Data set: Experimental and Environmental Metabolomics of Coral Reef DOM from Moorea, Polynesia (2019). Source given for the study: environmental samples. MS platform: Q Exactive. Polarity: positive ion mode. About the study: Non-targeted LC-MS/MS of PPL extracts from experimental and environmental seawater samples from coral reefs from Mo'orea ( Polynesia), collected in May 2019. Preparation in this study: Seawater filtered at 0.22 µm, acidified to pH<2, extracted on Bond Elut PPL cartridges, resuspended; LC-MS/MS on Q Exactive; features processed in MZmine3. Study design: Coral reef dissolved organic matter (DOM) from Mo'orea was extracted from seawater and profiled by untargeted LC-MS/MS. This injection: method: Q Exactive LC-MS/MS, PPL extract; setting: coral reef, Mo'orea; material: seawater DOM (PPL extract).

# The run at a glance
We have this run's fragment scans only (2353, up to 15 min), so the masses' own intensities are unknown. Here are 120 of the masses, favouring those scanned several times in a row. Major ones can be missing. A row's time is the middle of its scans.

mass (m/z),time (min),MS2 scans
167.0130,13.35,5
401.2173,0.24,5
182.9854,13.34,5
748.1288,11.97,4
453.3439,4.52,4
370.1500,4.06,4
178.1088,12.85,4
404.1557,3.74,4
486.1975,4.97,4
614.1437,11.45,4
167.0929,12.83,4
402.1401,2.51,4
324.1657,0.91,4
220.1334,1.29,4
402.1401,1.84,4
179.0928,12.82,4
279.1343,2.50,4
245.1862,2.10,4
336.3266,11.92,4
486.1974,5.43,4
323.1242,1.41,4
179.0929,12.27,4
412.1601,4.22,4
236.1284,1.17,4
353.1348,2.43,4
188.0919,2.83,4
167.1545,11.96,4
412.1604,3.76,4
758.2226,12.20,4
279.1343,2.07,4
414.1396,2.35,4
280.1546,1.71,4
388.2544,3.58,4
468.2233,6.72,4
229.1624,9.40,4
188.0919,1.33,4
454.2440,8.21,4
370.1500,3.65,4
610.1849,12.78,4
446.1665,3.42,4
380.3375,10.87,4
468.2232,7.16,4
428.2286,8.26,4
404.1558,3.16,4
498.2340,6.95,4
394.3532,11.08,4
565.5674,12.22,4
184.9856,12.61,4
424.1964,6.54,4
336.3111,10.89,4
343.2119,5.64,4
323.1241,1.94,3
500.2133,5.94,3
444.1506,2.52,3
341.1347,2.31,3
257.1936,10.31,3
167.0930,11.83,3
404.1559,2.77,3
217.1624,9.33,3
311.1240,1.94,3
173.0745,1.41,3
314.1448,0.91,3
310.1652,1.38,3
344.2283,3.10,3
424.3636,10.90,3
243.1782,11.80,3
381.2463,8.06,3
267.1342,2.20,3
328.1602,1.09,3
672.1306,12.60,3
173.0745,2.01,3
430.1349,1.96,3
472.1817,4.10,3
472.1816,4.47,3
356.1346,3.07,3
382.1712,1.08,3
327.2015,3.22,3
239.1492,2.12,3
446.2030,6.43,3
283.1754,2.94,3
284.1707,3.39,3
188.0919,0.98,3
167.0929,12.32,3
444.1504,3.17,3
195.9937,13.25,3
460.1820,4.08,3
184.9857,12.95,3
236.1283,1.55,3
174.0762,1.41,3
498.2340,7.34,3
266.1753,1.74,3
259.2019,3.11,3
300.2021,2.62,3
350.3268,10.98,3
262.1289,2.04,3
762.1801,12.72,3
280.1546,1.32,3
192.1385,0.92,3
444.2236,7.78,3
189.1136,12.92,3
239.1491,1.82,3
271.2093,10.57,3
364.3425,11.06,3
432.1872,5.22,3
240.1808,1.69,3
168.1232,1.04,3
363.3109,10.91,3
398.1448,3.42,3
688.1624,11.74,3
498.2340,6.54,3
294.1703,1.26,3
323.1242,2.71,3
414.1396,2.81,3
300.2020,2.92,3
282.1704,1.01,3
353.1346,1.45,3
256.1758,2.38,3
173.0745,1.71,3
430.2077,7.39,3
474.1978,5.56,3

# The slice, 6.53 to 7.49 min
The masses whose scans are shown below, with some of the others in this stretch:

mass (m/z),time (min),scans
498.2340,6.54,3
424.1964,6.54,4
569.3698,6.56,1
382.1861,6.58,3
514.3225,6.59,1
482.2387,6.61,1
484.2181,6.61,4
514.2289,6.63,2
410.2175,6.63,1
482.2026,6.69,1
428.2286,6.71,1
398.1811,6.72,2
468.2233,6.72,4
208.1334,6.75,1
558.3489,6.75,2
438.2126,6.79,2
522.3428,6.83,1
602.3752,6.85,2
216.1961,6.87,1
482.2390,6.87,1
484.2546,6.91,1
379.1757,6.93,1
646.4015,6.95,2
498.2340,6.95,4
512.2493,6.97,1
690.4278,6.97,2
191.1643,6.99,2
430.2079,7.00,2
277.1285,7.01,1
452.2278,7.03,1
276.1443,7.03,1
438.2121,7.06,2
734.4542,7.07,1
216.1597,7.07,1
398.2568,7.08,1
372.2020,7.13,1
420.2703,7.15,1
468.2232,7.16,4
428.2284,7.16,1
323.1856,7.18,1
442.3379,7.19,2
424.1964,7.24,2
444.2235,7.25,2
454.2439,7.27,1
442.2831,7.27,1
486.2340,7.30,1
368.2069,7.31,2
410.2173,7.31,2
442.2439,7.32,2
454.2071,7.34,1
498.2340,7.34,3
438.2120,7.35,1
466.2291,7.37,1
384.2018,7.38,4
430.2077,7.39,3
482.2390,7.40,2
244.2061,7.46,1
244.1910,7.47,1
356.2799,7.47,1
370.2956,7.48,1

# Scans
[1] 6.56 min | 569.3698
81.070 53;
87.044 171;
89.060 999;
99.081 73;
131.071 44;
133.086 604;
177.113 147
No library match. Formula candidates: C31H53O9+ 0.75. Under C31H53O9+: assigned ions: 131.071 C6H11O3+, 99.081 C6H11O+, 87.044 C4H7O2+, 81.070 C6H9+.

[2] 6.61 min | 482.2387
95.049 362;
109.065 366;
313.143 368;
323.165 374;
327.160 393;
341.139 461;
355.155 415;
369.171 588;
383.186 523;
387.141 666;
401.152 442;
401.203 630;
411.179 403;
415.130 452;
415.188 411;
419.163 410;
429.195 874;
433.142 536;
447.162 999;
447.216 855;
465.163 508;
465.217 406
Likely formula C24H32O9 ([M+NH4]+, ion C24H36NO9+).

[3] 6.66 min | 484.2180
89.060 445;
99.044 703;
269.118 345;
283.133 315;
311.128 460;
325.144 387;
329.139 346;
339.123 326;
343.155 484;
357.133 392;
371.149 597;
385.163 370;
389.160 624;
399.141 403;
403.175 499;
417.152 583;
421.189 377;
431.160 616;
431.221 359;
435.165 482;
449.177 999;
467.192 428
Likely formula C23H30O10 ([M+NH4]+, ion C23H34NO10+). (p = 0.94).
Annotated peaks:
- 89.060 = C4H9O2+
- 99.044 = C5H7O2+
- 325.144 = C20H21O4+
- 339.123 = C20H19O5+
- 343.155 = C20H23O5+
- 357.133 = C20H21O6+
- 371.149 = C21H23O6+
- 389.160 = C21H25O7+
- 403.175 = C22H27O7+
- 435.165 = C22H27O9+
- 467.192 = C23H31O10+ loss of NH3

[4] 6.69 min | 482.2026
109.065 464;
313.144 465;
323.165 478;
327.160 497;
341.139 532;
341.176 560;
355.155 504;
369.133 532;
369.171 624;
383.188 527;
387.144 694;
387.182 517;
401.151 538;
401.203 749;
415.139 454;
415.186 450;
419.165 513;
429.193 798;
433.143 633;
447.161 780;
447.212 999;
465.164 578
Likely formula C23H28O10 ([M+NH4]+, ion C23H32NO10+). (p = 0.88).
Annotated peaks:
- 109.065 = C7H9O+
- 313.144 = C19H21O4+
- 323.165 = C21H23O3+
- 327.160 = C20H23O4+
- 341.139 = C20H21O5+
- 341.176 = C21H25O4+
- 355.155 = C21H23O5+
- 369.133 = C21H21O6+
- 369.171 = C22H25O5+
- 387.144 = C21H23O7+
- 387.182 = C22H27O6+ loss of CH5NO4
- 415.139 = C22H23O8+

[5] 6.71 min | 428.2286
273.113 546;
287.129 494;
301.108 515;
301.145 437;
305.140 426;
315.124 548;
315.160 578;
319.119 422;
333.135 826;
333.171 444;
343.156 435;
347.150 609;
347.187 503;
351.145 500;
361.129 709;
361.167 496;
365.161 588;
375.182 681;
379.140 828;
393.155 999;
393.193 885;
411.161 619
Likely formula C21H30O8 ([M+NH4]+, ion C21H34NO8+).

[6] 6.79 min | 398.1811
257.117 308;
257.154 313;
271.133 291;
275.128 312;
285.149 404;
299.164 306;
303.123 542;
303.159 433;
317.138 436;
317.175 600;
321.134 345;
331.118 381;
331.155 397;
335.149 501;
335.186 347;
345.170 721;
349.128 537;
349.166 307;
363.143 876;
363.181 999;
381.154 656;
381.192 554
Likely formula C19H24O8 ([M+NH4]+, ion C19H28NO8+). (p = 0.97).
Annotated peaks:
- 257.117 = C16H17O3+
- 257.154 = C17H21O2+
- 271.133 = C17H19O3+
- 275.128 = C16H19O4+
- 285.149 = C18H21O3+
- 303.123 = C17H19O5+
- 303.159 = C18H23O4+ loss of CH5NO4
- 317.138 = C18H21O5+
- 321.134 = C17H21O6+ loss of C2H7NO2
- 331.118 = C18H19O6+
- 335.149 = C18H23O6+ loss of CH5NO2
- 349.128 = C18H21O7+
- 363.143 = C19H23O7+ loss of H2O + NH3
- 381.154 = C19H25O8+ loss of NH3

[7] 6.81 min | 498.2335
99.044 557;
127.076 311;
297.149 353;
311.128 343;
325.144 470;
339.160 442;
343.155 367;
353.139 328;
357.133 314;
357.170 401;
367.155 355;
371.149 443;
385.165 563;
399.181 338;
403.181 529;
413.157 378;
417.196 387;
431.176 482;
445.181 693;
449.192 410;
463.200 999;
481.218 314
Likely formula C24H32O10 ([M+NH4]+, ion C24H36NO10+).

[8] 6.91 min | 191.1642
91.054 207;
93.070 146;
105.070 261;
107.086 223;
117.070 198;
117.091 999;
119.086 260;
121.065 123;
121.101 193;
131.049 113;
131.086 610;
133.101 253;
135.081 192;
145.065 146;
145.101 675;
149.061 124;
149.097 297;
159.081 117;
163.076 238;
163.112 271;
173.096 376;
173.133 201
Likely formula C10H22O3 ([M+H]+, ion C10H23O3+).

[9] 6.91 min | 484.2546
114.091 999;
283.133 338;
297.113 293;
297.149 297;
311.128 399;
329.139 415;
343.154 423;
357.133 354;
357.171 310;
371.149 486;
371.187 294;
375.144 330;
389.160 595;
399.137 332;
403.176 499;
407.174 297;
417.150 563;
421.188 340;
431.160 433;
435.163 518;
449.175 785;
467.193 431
Composition C24H38NO9+; not identified further. A better scan would help confirm this.

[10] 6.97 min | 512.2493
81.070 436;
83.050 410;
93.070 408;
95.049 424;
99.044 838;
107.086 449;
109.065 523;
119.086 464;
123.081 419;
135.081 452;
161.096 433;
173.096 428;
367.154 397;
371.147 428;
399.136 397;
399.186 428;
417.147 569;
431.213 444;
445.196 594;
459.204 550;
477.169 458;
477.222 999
Composition C25H38NO10+; not identified further. A better scan would help confirm this. (p = 0.96).
Annotated peaks:
- 81.070 = C6H9+
- 83.050 = C5H7O+
- 93.070 = C7H9+
- 95.049 = C6H7O+
- 99.044 = C5H7O2+
- 107.086 = C8H11+
- 109.065 = C7H9O+
- 119.086 = C9H11+
- 123.081 = C8H11O+
- 135.081 = C9H11O+
- 161.096 = C11H13O+
- 173.096 = C12H13O+
- 367.154 = C22H23O5+
- 445.196 = C20H31NO10+•

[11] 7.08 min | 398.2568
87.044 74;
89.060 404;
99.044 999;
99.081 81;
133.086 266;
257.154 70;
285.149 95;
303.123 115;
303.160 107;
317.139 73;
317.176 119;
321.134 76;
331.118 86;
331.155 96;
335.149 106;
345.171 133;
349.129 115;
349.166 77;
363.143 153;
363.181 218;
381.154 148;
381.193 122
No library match. No confident formula. Small ions: 133.086 C6H13O3+, 99.081 C6H11O+, 99.044 C5H7O2+, 89.060 C4H9O2+, 87.044 C4H7O2+.

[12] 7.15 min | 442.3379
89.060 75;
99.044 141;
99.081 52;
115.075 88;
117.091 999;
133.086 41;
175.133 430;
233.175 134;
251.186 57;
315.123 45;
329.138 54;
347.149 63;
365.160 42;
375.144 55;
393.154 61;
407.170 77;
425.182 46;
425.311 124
[M+NH4]+ of C21H44O8, probably PPG (7), CC(O)COC(C)COC(C)COC(C)COC(C)COC(C)COC(C)CO. (p = 0.71). Class: Organooxygen compounds.
Annotated peaks:
- 89.060 = C4H9O2+ from *COC(C)CO
- 99.044 = C5H7O2+
- 99.081 = C6H11O+
- 115.075 = C6H11O2+
- 117.091 = C6H13O2+
- 133.086 = C6H13O3+
- 175.133 = C9H19O3+
- 233.175 = C12H25O4+
- 251.186 = C12H27O5+
- 425.311 = C21H45O8+ loss of NH3
Candidates for C21H44O8 [M+NH4]+, with the chance of each:
- PPG (7), CC(O)COC(C)COC(C)COC(C)COC(C)COC(C)COC(C)CO, p=0.71
- CC(O)COCC(C)OCC(C)OCC(C)OCC(C)OCC(C)OCC(C)O, p=0.04
- something else, p=0.25

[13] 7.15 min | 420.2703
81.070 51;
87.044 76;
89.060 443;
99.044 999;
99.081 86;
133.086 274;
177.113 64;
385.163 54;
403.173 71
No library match. No confident formula. Small ions: 133.086 C6H13O3+, 99.081 C6H11O+, 99.044 C5H7O2+, 89.060 C4H9O2+, 87.044 C4H7O2+, 81.070 C6H9+.

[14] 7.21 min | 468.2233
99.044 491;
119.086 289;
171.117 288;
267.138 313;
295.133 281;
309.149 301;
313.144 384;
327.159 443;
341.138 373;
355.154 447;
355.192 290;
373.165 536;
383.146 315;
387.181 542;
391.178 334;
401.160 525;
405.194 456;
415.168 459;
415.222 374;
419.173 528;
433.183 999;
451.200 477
Composition C23H34NO9+; not identified further. (p = 1.00).
Annotated peaks:
- 99.044 = C5H7O2+
- 119.086 = C9H11+
- 171.117 = C13H15+
- 309.149 = C20H21O3+
- 327.159 = C20H23O4+
- 341.138 = C20H21O5+
- 355.154 = C21H23O5+
- 355.192 = C22H27O4+
- 373.165 = C21H25O6+
- 387.181 = C22H27O6+
- 401.160 = C22H25O7+
- 415.222 = C20H33NO8+•

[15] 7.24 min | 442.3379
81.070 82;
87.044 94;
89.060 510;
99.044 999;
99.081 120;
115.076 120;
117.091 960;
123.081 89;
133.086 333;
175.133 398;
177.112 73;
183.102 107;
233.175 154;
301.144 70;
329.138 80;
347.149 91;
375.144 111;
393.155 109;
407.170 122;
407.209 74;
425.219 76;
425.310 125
[M+NH4]+ of C21H44O8; a weak lead is PPG (7), CC(O)COC(C)COC(C)COC(C)COC(C)COC(C)COC(C)CO or something close to it. (p = 0.56).
Annotated peaks:
- 81.070 = C6H9+
- 87.044 = C4H7O2+
- 89.060 = C4H9O2+
- 99.044 = C5H7O2+
- 99.081 = C6H11O+
- 115.076 = C6H11O2+
- 117.091 = C6H13O2+
- 123.081 = C8H11O+
- 133.086 = C6H13O3+
- 175.133 = C9H19O3+
- 177.112 = C8H17O4+
- 183.102 = C10H15O3+
- 233.175 = C12H25O4+
- 425.310 = C21H45O8+ loss of NH3
Candidates for C21H44O8 [M+NH4]+, with the chance of each:
- PPG (7), CC(O)COC(C)COC(C)COC(C)COC(C)COC(C)COC(C)CO, p=0.08
- OCCCOCCCOCCCOCCCOCCCOCCCOCCCO, p=0.03
- something else, p=0.89

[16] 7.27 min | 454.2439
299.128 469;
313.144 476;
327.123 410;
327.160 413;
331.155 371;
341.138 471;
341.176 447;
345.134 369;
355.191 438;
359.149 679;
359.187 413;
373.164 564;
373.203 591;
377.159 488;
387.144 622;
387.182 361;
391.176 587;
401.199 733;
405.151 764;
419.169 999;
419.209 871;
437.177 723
Likely formula C23H32O8 ([M+NH4]+, ion C23H36NO8+).

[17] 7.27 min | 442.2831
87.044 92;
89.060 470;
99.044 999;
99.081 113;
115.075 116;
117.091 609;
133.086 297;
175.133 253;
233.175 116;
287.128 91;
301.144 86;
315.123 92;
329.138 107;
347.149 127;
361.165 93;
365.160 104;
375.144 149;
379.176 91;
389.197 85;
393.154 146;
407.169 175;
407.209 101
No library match. No confident formula. Small ions: 133.086 C6H13O3+, 117.091 C6H13O2+, 115.075 C6H11O2+, 99.081 C6H11O+, 99.044 C5H7O2+, 89.060 C4H9O2+, 87.044 C4H7O2+.

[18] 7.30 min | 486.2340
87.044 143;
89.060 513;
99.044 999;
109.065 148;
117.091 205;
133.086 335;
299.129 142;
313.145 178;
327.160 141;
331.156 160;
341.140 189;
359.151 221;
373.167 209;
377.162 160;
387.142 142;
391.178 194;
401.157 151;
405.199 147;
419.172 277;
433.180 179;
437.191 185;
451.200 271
Likely formula C23H32O10 ([M+NH4]+, ion C23H36NO10+). (p = 0.85).
Annotated peaks:
- 87.044 = C4H7O2+
- 89.060 = C4H9O2+
- 99.044 = C5H7O2+
- 109.065 = C7H9O+
- 117.091 = C6H13O2+
- 133.086 = C6H13O3+
- 327.160 = C20H23O4+
- 341.140 = C20H21O5+
- 405.199 = C18H31NO9+•
- 419.172 = C22H27O8+

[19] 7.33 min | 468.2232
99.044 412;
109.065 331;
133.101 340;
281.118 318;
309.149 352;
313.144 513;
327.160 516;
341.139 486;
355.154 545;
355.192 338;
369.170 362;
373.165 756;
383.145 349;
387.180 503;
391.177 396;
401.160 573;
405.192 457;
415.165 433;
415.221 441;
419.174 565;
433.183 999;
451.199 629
Composition C23H34NO9+; not identified further. (p = 1.00).
Annotated peaks:
- 99.044 = C5H7O2+
- 109.065 = C7H9O+
- 133.101 = C10H13+
- 309.149 = C20H21O3+
- 327.160 = C20H23O4+
- 341.139 = C20H21O5+
- 355.154 = C21H23O5+
- 355.192 = C22H27O4+
- 369.170 = C22H25O5+
- 373.165 = C21H25O6+
- 387.180 = C22H27O6+
- 391.177 = C21H27O7+ loss of C2H7NO2
- 401.160 = C22H25O7+
- 405.192 = C22H29O7+ loss of CH5NO2
- 415.221 = C20H33NO8+•

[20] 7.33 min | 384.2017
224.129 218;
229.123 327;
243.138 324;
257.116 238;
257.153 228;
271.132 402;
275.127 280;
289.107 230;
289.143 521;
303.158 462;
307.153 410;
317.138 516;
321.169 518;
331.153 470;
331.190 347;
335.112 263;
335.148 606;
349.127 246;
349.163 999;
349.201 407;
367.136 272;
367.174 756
Composition C19H30NO7+; not identified further.

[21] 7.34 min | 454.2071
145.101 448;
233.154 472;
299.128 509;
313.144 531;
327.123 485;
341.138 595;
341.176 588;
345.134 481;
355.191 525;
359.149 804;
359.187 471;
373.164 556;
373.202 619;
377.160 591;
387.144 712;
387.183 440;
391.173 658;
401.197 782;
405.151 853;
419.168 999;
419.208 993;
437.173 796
Likely formula C22H28O9 ([M+NH4]+, ion C22H32NO9+). (p = 0.95).
Annotated peaks:
- 145.101 = C11H13+
- 233.154 = C15H21O2+
- 313.144 = C19H21O4+
- 327.123 = C19H19O5+
- 341.138 = C20H21O5+
- 341.176 = C21H25O4+
- 345.134 = C19H21O6+
- 359.149 = C20H23O6+
- 359.187 = C21H27O5+ loss of CH5NO4
- 373.164 = C21H25O6+
- 377.160 = C20H25O7+ loss of C2H7NO2
- 387.144 = C21H23O7+

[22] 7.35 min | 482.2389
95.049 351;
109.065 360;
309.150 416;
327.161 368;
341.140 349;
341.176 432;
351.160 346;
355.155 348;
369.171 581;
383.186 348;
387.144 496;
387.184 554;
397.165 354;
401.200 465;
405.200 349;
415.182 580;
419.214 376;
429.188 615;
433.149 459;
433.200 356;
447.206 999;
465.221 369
Composition C24H36NO9+; not identified further.

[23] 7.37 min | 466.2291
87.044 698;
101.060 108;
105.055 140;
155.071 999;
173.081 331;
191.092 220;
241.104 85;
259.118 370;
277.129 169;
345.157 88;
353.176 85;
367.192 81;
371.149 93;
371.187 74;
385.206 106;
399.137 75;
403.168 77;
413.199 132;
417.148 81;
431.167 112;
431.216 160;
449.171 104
Tentatively CC(O)CC(=O)OC(C)CC(=O)OC(C)CC(=O)OC(C)CC(=O)OC(C)CC(=O)O (C20H32O11, [M+NH4]+). (p = 0.69). Class: Carboxylic acids and derivatives.
Annotated peaks:
- 87.044 = C4H7O2+
- 101.060 = C5H9O2+
- 105.055 = C4H9O3+
- 155.071 = C8H11O3+
- 173.081 = C8H13O4+
- 191.092 = C8H15O5+
- 259.118 = C12H19O6+
- 277.129 = C12H21O7+
- 431.216 = C20H33NO9+•
Candidates for C20H32O11 [M+NH4]+, with the chance of each:
- CC(O)CC(=O)OC(C)CC(=O)OC(C)CC(=O)OC(C)CC(=O)OC(C)CC(=O)O, p=0.69
- something else, p=0.31

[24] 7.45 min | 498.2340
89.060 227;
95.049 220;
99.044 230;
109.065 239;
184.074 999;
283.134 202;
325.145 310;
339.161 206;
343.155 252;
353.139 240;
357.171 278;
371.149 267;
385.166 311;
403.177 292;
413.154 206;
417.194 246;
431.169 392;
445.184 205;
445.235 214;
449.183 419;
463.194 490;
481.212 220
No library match. No confident formula. Small ions: 109.065 C7H9O+, 99.044 C5H7O2+, 95.049 C6H7O+, 89.060 C4H9O2+.

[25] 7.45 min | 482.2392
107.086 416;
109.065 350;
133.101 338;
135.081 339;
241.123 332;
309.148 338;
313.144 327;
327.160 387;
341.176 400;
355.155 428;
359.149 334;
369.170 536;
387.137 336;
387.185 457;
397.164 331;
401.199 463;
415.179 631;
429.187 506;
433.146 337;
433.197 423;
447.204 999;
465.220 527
Composition C24H36NO9+; not identified further. (p = 1.00).
Annotated peaks:
- 107.086 = C8H11+
- 109.065 = C7H9O+
- 133.101 = C10H13+
- 135.081 = C9H11O+
- 241.123 = C16H17O2+
- 341.176 = C21H25O4+
- 355.155 = C21H23O5+
- 369.170 = C22H25O5+
- 397.164 = C23H25O6+

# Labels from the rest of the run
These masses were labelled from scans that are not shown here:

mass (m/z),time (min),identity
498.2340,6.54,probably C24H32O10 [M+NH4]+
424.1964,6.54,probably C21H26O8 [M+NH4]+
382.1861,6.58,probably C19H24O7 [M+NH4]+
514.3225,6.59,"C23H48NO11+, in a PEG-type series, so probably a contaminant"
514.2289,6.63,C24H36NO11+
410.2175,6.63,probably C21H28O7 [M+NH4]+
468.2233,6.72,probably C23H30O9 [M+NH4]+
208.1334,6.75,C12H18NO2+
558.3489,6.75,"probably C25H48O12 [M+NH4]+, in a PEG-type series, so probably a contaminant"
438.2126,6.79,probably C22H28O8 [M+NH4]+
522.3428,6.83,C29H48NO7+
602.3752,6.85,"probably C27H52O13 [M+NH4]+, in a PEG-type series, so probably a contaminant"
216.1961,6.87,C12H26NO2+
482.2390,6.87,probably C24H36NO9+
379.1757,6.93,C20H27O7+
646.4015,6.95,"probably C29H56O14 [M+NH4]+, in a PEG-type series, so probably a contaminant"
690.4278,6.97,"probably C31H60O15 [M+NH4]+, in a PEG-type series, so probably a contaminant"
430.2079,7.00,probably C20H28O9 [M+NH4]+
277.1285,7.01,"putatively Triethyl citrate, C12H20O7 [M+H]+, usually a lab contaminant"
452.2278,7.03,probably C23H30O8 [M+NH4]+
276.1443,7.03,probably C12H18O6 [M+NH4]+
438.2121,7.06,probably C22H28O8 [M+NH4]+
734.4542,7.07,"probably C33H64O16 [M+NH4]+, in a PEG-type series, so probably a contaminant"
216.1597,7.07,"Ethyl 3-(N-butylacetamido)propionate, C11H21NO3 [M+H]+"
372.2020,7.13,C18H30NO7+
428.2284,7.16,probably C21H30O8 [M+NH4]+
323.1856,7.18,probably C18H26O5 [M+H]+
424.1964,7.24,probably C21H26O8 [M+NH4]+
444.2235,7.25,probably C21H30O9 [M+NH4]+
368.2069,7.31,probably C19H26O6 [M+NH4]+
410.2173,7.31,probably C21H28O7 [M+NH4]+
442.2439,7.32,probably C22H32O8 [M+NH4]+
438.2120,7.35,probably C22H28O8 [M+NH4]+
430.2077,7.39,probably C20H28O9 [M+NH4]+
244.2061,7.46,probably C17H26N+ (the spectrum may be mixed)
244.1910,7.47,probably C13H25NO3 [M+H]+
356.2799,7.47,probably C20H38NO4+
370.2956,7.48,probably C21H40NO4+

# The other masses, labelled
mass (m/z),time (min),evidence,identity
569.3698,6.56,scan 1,not assigned
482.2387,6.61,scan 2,probably C24H32O9 [M+NH4]+
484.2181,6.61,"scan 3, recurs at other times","probably C23H30O10 [M+NH4]+ (perhaps background, or a peak's tail)"
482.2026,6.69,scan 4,probably C23H28O10 [M+NH4]+
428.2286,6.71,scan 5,probably C21H30O8 [M+NH4]+
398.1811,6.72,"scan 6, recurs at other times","probably C19H24O8 [M+NH4]+ (perhaps background, or a peak's tail)"
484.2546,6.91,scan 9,probably C24H38NO9+
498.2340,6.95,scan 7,probably C24H32O10 [M+NH4]+
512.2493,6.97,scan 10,probably C25H38NO10+
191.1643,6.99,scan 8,probably C10H22O3 [M+H]+
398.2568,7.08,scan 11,not assigned
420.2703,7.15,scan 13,not assigned
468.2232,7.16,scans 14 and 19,C23H34NO9+
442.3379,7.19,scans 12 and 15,"likely PPG (7), C21H44O8 [M+NH4]+, usually a lab contaminant"
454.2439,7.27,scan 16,probably C23H32O8 [M+NH4]+
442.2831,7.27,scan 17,not assigned
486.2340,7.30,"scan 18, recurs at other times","probably C23H32O10 [M+NH4]+ (perhaps background, or a peak's tail)"
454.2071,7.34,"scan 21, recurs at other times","probably C22H28O9 [M+NH4]+ (perhaps background, or a peak's tail)"
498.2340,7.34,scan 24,not assigned
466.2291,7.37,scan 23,"tentatively CC(O)CC(=O)OC(C)CC(=O)OC(C)CC(=O)OC(C)CC(=O)OC(C)CC(=O)O, C20H32O11 [M+NH4]+"
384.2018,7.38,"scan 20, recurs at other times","probably C19H30NO7+ (perhaps background, or a peak's tail)"
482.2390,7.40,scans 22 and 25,probably C24H36NO9+